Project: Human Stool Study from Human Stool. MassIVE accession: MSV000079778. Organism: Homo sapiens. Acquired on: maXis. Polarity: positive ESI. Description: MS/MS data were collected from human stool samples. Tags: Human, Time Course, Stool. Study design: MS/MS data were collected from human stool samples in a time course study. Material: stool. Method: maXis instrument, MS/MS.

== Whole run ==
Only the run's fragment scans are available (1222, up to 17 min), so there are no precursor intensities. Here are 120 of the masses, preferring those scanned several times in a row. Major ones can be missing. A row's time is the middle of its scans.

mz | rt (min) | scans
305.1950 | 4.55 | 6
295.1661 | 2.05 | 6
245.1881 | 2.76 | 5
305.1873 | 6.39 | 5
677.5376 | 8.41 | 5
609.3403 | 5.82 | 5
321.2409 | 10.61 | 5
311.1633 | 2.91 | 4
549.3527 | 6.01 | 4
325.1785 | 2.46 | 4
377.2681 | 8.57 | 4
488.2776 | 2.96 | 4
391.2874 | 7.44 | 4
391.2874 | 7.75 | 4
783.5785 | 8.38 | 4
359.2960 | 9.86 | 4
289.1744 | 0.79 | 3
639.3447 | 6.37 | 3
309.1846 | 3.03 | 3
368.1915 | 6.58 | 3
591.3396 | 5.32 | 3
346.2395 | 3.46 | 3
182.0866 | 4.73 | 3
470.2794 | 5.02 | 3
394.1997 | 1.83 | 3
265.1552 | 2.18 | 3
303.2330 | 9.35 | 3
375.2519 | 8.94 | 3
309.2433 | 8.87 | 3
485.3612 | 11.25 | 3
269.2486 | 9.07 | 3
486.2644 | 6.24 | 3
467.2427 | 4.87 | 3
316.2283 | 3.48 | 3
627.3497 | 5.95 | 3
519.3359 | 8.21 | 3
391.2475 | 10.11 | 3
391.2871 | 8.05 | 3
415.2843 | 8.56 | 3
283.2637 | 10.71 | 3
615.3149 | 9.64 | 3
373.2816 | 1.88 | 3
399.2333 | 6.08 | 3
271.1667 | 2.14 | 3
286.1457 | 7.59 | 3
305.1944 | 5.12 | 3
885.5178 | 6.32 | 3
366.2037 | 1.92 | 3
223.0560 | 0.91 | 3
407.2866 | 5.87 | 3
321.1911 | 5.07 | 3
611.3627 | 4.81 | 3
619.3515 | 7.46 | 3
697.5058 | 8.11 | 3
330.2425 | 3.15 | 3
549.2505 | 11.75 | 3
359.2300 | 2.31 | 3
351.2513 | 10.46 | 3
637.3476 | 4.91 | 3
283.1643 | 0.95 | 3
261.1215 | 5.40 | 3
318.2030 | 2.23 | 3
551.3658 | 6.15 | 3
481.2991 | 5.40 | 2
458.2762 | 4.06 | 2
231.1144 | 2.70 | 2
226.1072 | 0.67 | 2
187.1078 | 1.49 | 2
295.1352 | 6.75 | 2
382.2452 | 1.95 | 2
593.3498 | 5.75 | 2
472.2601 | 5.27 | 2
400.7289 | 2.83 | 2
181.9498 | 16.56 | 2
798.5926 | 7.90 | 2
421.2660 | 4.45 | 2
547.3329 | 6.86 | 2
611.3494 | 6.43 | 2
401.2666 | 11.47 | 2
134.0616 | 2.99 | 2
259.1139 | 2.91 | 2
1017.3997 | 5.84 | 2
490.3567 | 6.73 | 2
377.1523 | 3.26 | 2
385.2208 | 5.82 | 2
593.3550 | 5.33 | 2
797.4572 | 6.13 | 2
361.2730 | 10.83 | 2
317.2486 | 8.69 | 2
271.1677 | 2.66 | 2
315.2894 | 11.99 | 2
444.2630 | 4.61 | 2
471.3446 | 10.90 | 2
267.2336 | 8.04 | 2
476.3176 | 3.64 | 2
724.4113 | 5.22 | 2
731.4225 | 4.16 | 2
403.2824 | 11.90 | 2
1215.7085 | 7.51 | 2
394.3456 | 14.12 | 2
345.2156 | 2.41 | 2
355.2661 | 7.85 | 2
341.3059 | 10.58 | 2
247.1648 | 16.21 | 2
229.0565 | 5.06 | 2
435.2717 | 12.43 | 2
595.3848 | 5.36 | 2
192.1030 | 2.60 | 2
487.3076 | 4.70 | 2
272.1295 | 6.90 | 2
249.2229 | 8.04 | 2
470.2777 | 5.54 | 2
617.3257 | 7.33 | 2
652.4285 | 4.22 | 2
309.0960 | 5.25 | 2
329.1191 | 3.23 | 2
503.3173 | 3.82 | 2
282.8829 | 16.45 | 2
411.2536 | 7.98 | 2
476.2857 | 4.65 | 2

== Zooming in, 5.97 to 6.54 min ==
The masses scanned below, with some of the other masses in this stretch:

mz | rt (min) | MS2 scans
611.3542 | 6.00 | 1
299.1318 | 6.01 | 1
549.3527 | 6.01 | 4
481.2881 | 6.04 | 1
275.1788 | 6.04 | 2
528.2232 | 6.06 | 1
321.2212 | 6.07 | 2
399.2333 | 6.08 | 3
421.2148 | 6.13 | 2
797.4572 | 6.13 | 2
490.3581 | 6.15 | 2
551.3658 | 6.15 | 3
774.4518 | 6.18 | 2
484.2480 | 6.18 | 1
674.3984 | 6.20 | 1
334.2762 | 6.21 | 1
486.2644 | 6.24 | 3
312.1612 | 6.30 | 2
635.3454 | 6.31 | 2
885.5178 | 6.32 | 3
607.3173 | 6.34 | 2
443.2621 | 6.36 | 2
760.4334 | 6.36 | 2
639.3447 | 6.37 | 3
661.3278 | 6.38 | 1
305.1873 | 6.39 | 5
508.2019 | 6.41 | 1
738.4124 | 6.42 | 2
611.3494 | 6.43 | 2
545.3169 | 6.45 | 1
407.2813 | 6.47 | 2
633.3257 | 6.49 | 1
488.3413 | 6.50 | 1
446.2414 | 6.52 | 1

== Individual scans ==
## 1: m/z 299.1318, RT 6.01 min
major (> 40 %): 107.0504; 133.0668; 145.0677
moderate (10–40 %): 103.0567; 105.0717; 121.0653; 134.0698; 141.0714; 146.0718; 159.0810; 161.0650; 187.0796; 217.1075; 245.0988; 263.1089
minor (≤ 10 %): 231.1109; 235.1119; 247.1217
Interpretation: Tentative composition C15H23O4S+. A better scan would help confirm this.
Assigned peaks:
103.0567 C5H11S+
107.0504 C7H7O+
121.0653 C8H9O+
145.0677 C7H13OS+
159.0810 C11H11O+
187.0796 C9H15O2S+
245.0988 C15H17OS+ (loss of 3 H2O)
263.1089 C15H19O2S+ (loss of 2 H2O)

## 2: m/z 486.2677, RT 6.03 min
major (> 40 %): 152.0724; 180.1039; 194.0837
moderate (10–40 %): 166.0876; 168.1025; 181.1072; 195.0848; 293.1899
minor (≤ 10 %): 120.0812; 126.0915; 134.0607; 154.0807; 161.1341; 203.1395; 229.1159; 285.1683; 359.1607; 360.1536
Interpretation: By mass alone: 166.0876 C9H12NO2+, 120.0812 C8H10N+.

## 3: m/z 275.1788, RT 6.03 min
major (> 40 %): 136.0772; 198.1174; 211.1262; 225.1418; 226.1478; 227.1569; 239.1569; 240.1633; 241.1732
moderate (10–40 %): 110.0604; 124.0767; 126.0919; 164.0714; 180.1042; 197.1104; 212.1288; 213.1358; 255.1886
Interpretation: Reads as calcium adduct ion (CaC13H28N2Na+).

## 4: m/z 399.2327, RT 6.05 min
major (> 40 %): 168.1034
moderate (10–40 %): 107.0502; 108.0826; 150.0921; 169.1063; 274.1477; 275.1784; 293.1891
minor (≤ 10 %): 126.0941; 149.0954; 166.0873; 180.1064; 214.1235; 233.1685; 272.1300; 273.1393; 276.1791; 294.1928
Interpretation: By mass alone: 150.0921 C9H12NO+, 107.0502 C7H7O+.

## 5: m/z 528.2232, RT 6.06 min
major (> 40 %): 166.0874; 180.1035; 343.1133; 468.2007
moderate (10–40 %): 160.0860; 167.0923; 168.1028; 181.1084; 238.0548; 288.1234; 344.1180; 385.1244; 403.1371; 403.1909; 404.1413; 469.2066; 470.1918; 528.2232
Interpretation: Mass differences fit C2H4O2 to 468.2007. By mass alone: 166.0874 C9H12NO2+.

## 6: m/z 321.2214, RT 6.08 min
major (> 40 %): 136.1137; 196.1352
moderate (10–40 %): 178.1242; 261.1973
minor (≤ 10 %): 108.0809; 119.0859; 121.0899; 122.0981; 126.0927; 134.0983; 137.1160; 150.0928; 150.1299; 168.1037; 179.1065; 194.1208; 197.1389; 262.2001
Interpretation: By mass alone: 119.0859 C9H11+, 108.0809 C7H10N+.

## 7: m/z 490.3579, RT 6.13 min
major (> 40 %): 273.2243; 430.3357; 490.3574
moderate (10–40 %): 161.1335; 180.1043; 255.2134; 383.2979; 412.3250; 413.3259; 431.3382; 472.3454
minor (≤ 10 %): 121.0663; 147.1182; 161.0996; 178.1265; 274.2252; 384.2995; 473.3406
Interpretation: Tentative composition C29H48NO5+. A better scan would help confirm this.

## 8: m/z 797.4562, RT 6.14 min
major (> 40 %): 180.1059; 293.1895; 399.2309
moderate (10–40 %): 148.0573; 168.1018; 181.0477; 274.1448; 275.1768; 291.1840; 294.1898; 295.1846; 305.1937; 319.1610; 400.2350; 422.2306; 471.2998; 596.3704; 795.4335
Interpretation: Possibly a dimer of the ion at 399.2309.

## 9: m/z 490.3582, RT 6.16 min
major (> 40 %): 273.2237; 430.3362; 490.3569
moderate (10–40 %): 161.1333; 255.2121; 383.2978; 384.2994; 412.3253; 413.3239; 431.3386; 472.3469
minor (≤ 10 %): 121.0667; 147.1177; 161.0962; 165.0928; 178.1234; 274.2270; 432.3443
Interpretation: Tentative composition C29H48NO5+. A better scan would help confirm this.

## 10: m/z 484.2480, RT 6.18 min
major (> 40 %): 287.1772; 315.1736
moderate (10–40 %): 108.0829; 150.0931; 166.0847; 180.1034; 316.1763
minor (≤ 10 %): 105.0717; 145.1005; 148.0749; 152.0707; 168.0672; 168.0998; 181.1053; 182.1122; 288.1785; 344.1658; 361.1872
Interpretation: Likely formula C26H33N3O6 ([M+H]+, ion C26H34N3O6+).
Assigned peaks:
145.1005 C11H13+
148.0749 C9H10NO+
152.0707 C8H10NO2+
180.1034 C10H14NO2+
287.1772 C17H23N2O2+
315.1736 C23H23O+
344.1658 C23H22NO2+

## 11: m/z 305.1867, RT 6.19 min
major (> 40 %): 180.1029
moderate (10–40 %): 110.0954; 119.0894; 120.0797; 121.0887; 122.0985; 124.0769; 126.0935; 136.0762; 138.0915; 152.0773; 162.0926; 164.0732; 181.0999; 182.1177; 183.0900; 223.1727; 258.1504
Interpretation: Tentative composition C17H25N2O3+.
Assigned peaks:
110.0954 C7H12N+
120.0797 C8H10N+
121.0887 C8H11N+•
124.0769 C7H10NO+
136.0762 C8H10NO+
138.0915 C8H12NO+
162.0926 C10H12NO+
180.1029 C10H14NO2+
182.1177 C10H16NO2+
183.0900 C9H13NO3+•
258.1504 C16H20NO2+ (loss of CH5NO)

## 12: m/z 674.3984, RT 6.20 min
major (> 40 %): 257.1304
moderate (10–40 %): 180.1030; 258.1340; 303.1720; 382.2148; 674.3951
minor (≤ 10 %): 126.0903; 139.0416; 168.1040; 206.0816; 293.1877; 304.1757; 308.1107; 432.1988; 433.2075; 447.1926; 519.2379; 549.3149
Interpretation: Tentative composition C38H52N5O6+.
Assigned peaks:
180.1030 C10H14NO2+
206.0816 C11H12NO3+
257.1304 C15H17N2O2+
303.1720 C17H23N2O3+
549.3149 C36H41N2O3+
674.3951 precursor

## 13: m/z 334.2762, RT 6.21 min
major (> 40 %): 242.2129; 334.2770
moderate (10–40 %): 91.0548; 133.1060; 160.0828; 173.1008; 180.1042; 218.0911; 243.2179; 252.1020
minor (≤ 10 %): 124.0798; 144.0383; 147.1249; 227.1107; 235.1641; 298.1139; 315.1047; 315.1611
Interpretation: Likely formula C21H35NO2 ([M+H]+, ion C21H36NO2+).

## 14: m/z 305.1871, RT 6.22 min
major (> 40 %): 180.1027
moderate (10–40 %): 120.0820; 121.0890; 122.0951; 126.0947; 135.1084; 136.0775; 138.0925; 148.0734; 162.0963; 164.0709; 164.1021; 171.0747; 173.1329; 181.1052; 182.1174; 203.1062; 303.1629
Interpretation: Formula candidates: C17H25N2O3+, score 0.33. By mass alone: 173.1329 C13H17+, 138.0925 C8H12NO+, 120.0820 C8H10N+. Commonly read as 120.0820 (phenylalanine immonium), though other structures fit.

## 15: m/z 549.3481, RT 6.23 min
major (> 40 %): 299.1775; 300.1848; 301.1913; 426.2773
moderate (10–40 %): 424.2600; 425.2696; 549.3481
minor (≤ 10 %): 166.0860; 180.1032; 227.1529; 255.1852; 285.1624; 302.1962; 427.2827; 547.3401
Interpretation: Likely formula C32H44N4O4 ([M+H]+, ion C32H45N4O4+). A better scan would help confirm this.
Assigned peaks:
300.1848 C18H24N2O2+•
301.1913 C18H25N2O2+
424.2600 C25H34N3O3+
425.2696 C27H37O4+
549.3481 precursor

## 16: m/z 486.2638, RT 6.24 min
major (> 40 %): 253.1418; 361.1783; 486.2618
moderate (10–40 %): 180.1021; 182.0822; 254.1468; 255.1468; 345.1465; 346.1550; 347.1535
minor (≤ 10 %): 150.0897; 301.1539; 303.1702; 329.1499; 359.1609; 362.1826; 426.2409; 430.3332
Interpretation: Tentative composition C26H36N3O6+. A better scan would help confirm this.
Assigned peaks:
180.1021 C10H14NO2+
182.0822 C9H12NO3+
301.1539 C17H21N2O3+
303.1702 C17H23N2O3+
329.1499 C18H21N2O4+
359.1609 C19H23N2O5+
426.2409 C24H32N3O4+ (loss of C2H4O2)

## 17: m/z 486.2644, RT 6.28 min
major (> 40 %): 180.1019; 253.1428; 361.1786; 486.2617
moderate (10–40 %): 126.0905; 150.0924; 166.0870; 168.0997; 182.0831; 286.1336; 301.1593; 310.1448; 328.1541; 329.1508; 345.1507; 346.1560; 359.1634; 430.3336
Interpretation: Tentative composition C26H36N3O6+. A better scan would help confirm this.
Assigned peaks:
126.0905 C7H12NO+
150.0924 C9H12NO+
166.0870 C9H12NO2+
180.1019 C10H14NO2+
182.0831 C12H10N2+•
253.1428 C14H21O4+
310.1448 C19H20NO3+
328.1541 C19H22NO4+
329.1508 C18H21N2O4+
345.1507 C23H21O3+
346.1560 C23H22O3+•
359.1634 C24H23O3+
486.2617 precursor

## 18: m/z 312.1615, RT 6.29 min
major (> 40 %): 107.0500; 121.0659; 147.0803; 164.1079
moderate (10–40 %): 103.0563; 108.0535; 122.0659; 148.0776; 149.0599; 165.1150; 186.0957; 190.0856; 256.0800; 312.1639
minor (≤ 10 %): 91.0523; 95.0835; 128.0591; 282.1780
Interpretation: Likely formula C19H21NO3 ([M+H]+, ion C19H22NO3+). A better scan would help confirm this.
Assigned peaks:
107.0500 C7H7O+
121.0659 C8H9O+
147.0803 C10H11O+
149.0599 C9H9O2+
164.1079 C10H14NO+
165.1150 C10H15NO+•
190.0856 C11H12NO2+

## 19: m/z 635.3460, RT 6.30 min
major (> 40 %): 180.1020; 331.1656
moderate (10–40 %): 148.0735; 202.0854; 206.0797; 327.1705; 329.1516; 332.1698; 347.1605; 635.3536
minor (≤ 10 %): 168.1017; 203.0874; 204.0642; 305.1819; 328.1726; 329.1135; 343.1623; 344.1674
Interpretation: Tentative composition C33H48N4NaO7+.
Assigned peaks:
148.0735 C7H11NNaO+
168.1017 C9H14NO2+
180.1020 C10H14NO2+
206.0797 C9H13NNaO3+
344.1674 C14H27NNaO7+

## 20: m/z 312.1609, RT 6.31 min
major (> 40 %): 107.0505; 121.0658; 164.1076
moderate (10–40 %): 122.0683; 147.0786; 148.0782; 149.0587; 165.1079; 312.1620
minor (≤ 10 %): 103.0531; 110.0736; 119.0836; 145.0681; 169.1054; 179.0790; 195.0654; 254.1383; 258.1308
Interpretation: Likely formula C19H21NO3 ([M+H]+, ion C19H22NO3+). A better scan would help confirm this.
Assigned peaks:
121.0658 C8H9O+
149.0587 C9H9O2+
164.1076 C10H14NO+
312.1620 precursor

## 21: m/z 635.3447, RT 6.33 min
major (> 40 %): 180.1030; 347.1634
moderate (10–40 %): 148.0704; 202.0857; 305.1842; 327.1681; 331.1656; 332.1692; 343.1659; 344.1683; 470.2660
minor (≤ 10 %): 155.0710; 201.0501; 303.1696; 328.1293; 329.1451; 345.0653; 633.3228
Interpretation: Tentative composition C33H48N4NaO7+. A better scan would help confirm this.
Assigned peaks:
155.0710 C8H11O3+
180.1030 C10H14NO2+
201.0501 C7H9N2O5+
202.0857 C12H12NO2+

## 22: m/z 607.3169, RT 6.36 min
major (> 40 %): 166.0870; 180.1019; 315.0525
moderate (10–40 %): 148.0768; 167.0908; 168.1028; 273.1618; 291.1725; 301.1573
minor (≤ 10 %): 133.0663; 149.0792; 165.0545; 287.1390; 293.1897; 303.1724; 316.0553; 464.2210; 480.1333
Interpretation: Tentative composition C33H43N4O7+.
Assigned peaks:
148.0768 C9H10NO+
165.0545 C9H9O3+
166.0870 C9H12NO2+
168.1028 C9H14NO2+
180.1019 C10H14NO2+
273.1618 C16H21N2O2+
287.1390 C16H19N2O3+
293.1897 C21H25O+

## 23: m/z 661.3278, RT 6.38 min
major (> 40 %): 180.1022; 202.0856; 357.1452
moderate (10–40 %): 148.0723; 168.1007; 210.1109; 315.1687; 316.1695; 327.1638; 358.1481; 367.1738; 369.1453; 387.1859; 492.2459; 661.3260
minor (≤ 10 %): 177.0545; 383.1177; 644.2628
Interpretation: Tentative composition C34H46N4NaO8+. A better scan would help confirm this.
Assigned peaks:
177.0545 C10H9O3+
180.1022 C10H14NO2+
202.0856 C12H12NO2+
210.1109 C9H17NNaO3+
327.1638 C12H24N4NaO5+
492.2459 C26H35N3NaO5+
661.3260 precursor

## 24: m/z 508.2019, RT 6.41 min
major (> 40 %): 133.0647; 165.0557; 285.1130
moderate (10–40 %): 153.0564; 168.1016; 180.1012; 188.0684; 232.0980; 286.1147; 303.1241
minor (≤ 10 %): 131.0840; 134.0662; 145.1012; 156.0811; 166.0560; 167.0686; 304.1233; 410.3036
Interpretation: By mass alone: 156.0811 C11H10N+, 145.1012 C11H13+.

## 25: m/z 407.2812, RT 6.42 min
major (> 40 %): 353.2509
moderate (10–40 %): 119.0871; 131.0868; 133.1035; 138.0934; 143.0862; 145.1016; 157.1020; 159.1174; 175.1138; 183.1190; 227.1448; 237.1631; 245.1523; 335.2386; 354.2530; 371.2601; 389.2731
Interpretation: The ion is C24H39O5+.

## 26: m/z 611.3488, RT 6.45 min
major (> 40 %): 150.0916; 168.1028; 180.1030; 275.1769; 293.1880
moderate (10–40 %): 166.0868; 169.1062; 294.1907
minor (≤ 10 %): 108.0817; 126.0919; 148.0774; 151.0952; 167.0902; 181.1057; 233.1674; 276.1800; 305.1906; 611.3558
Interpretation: Tentative composition C33H47N4O7+. Likely class: Tetrapyrroles and derivatives.
Assigned peaks:
108.0817 C7H10N+
126.0919 C7H12NO+
150.0916 C9H12NO+
166.0868 C9H12NO2+
168.1028 C9H14NO2+
180.1030 C10H14NO2+
275.1769 C16H23N2O2+
293.1880 C16H25N2O3+

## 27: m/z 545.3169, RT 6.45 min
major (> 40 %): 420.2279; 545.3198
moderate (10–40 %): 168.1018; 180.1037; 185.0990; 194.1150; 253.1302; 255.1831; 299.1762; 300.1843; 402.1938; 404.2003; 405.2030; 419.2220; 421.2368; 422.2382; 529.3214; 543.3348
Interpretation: Unknown.

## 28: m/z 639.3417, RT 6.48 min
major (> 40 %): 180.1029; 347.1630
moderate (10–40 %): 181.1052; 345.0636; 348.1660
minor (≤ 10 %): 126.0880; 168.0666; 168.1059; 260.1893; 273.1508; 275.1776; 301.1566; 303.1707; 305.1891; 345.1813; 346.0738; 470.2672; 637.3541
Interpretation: Likely formula C34H46N4O8 ([M+H]+, ion C34H47N4O8+).
Assigned peaks:
168.0666 C8H10NO3+
180.1029 C10H14NO2+
303.1707 C17H23N2O3+
305.1891 C22H25O+
345.1813 C19H25N2O4+

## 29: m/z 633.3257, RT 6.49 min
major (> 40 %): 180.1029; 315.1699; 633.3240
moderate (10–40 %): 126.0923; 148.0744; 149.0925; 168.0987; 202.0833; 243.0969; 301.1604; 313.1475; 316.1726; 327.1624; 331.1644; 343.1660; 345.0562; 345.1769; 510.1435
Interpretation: Likely formula C33H46N4O7 ([M+Na]+, ion C33H46N4NaO7+). This ion alone may not settle the call.
Assigned peaks:
126.0923 C7H12NO+
149.0925 C5H13N2O3+
180.1029 C10H14NO2+
313.1475 C11H22N4NaO5+
633.3240 precursor

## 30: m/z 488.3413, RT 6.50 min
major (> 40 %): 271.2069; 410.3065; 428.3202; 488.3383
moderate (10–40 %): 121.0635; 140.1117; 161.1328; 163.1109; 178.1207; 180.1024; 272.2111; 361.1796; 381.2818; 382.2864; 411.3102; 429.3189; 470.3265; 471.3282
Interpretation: Likely formula C29H45NO5 ([M+H]+, ion C29H46NO5+). Likely class: Steroids and steroid derivatives.
Assigned peaks:
161.1328 C12H17+
163.1109 C11H15O+
180.1024 C10H14NO2+
271.2069 C19H27O+
381.2818 C26H37O2+
410.3065 C27H40NO2+ (loss of C2H6O3)
470.3265 C29H44NO4+ (loss of H2O)
488.3383 precursor

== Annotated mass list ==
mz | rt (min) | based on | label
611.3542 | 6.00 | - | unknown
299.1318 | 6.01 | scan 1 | tentatively C15H23O4S+
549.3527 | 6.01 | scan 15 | probably C32H44N4O4 [M+H]+
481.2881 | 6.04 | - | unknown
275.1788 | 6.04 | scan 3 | probably a calcium adduct ion
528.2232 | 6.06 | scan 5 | unknown
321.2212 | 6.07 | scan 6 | unknown
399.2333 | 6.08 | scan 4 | unknown
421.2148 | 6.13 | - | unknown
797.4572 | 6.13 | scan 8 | unknown
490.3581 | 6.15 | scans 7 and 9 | tentatively C29H48NO5+
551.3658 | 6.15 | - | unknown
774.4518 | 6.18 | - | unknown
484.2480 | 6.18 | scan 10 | probably C26H33N3O6 [M+H]+
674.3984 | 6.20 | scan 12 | tentatively C38H52N5O6+
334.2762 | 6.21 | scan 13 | probably C21H35NO2 [M+H]+
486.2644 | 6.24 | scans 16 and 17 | tentatively C26H36N3O6+
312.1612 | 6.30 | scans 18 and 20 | probably C19H21NO3 [M+H]+
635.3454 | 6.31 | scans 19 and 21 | tentatively C33H48N4NaO7+
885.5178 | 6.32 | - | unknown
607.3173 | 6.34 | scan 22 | tentatively C33H43N4O7+
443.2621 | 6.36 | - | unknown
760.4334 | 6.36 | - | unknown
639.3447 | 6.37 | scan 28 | probably C34H46N4O8 [M+H]+
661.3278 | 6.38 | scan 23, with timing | probably [M+Na]+ of the molecule that gives 639.3447 (C34H46N4O8)
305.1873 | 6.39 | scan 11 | tentatively C17H25N2O3+
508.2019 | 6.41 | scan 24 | unknown
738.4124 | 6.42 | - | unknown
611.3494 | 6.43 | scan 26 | tentatively C33H47N4O7+
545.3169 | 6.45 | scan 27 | unknown
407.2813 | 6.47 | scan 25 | probably C24H39O5+
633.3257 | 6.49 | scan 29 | probably C33H46N4O7 [M+Na]+
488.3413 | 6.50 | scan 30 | probably C29H45NO5 [M+H]+
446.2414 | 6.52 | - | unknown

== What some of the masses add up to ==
- At 6.37 min, 2 masses probably come from one molecule, C34H46N4O8: 639.3447 [M+H]+ and 661.3278 [M+Na]+.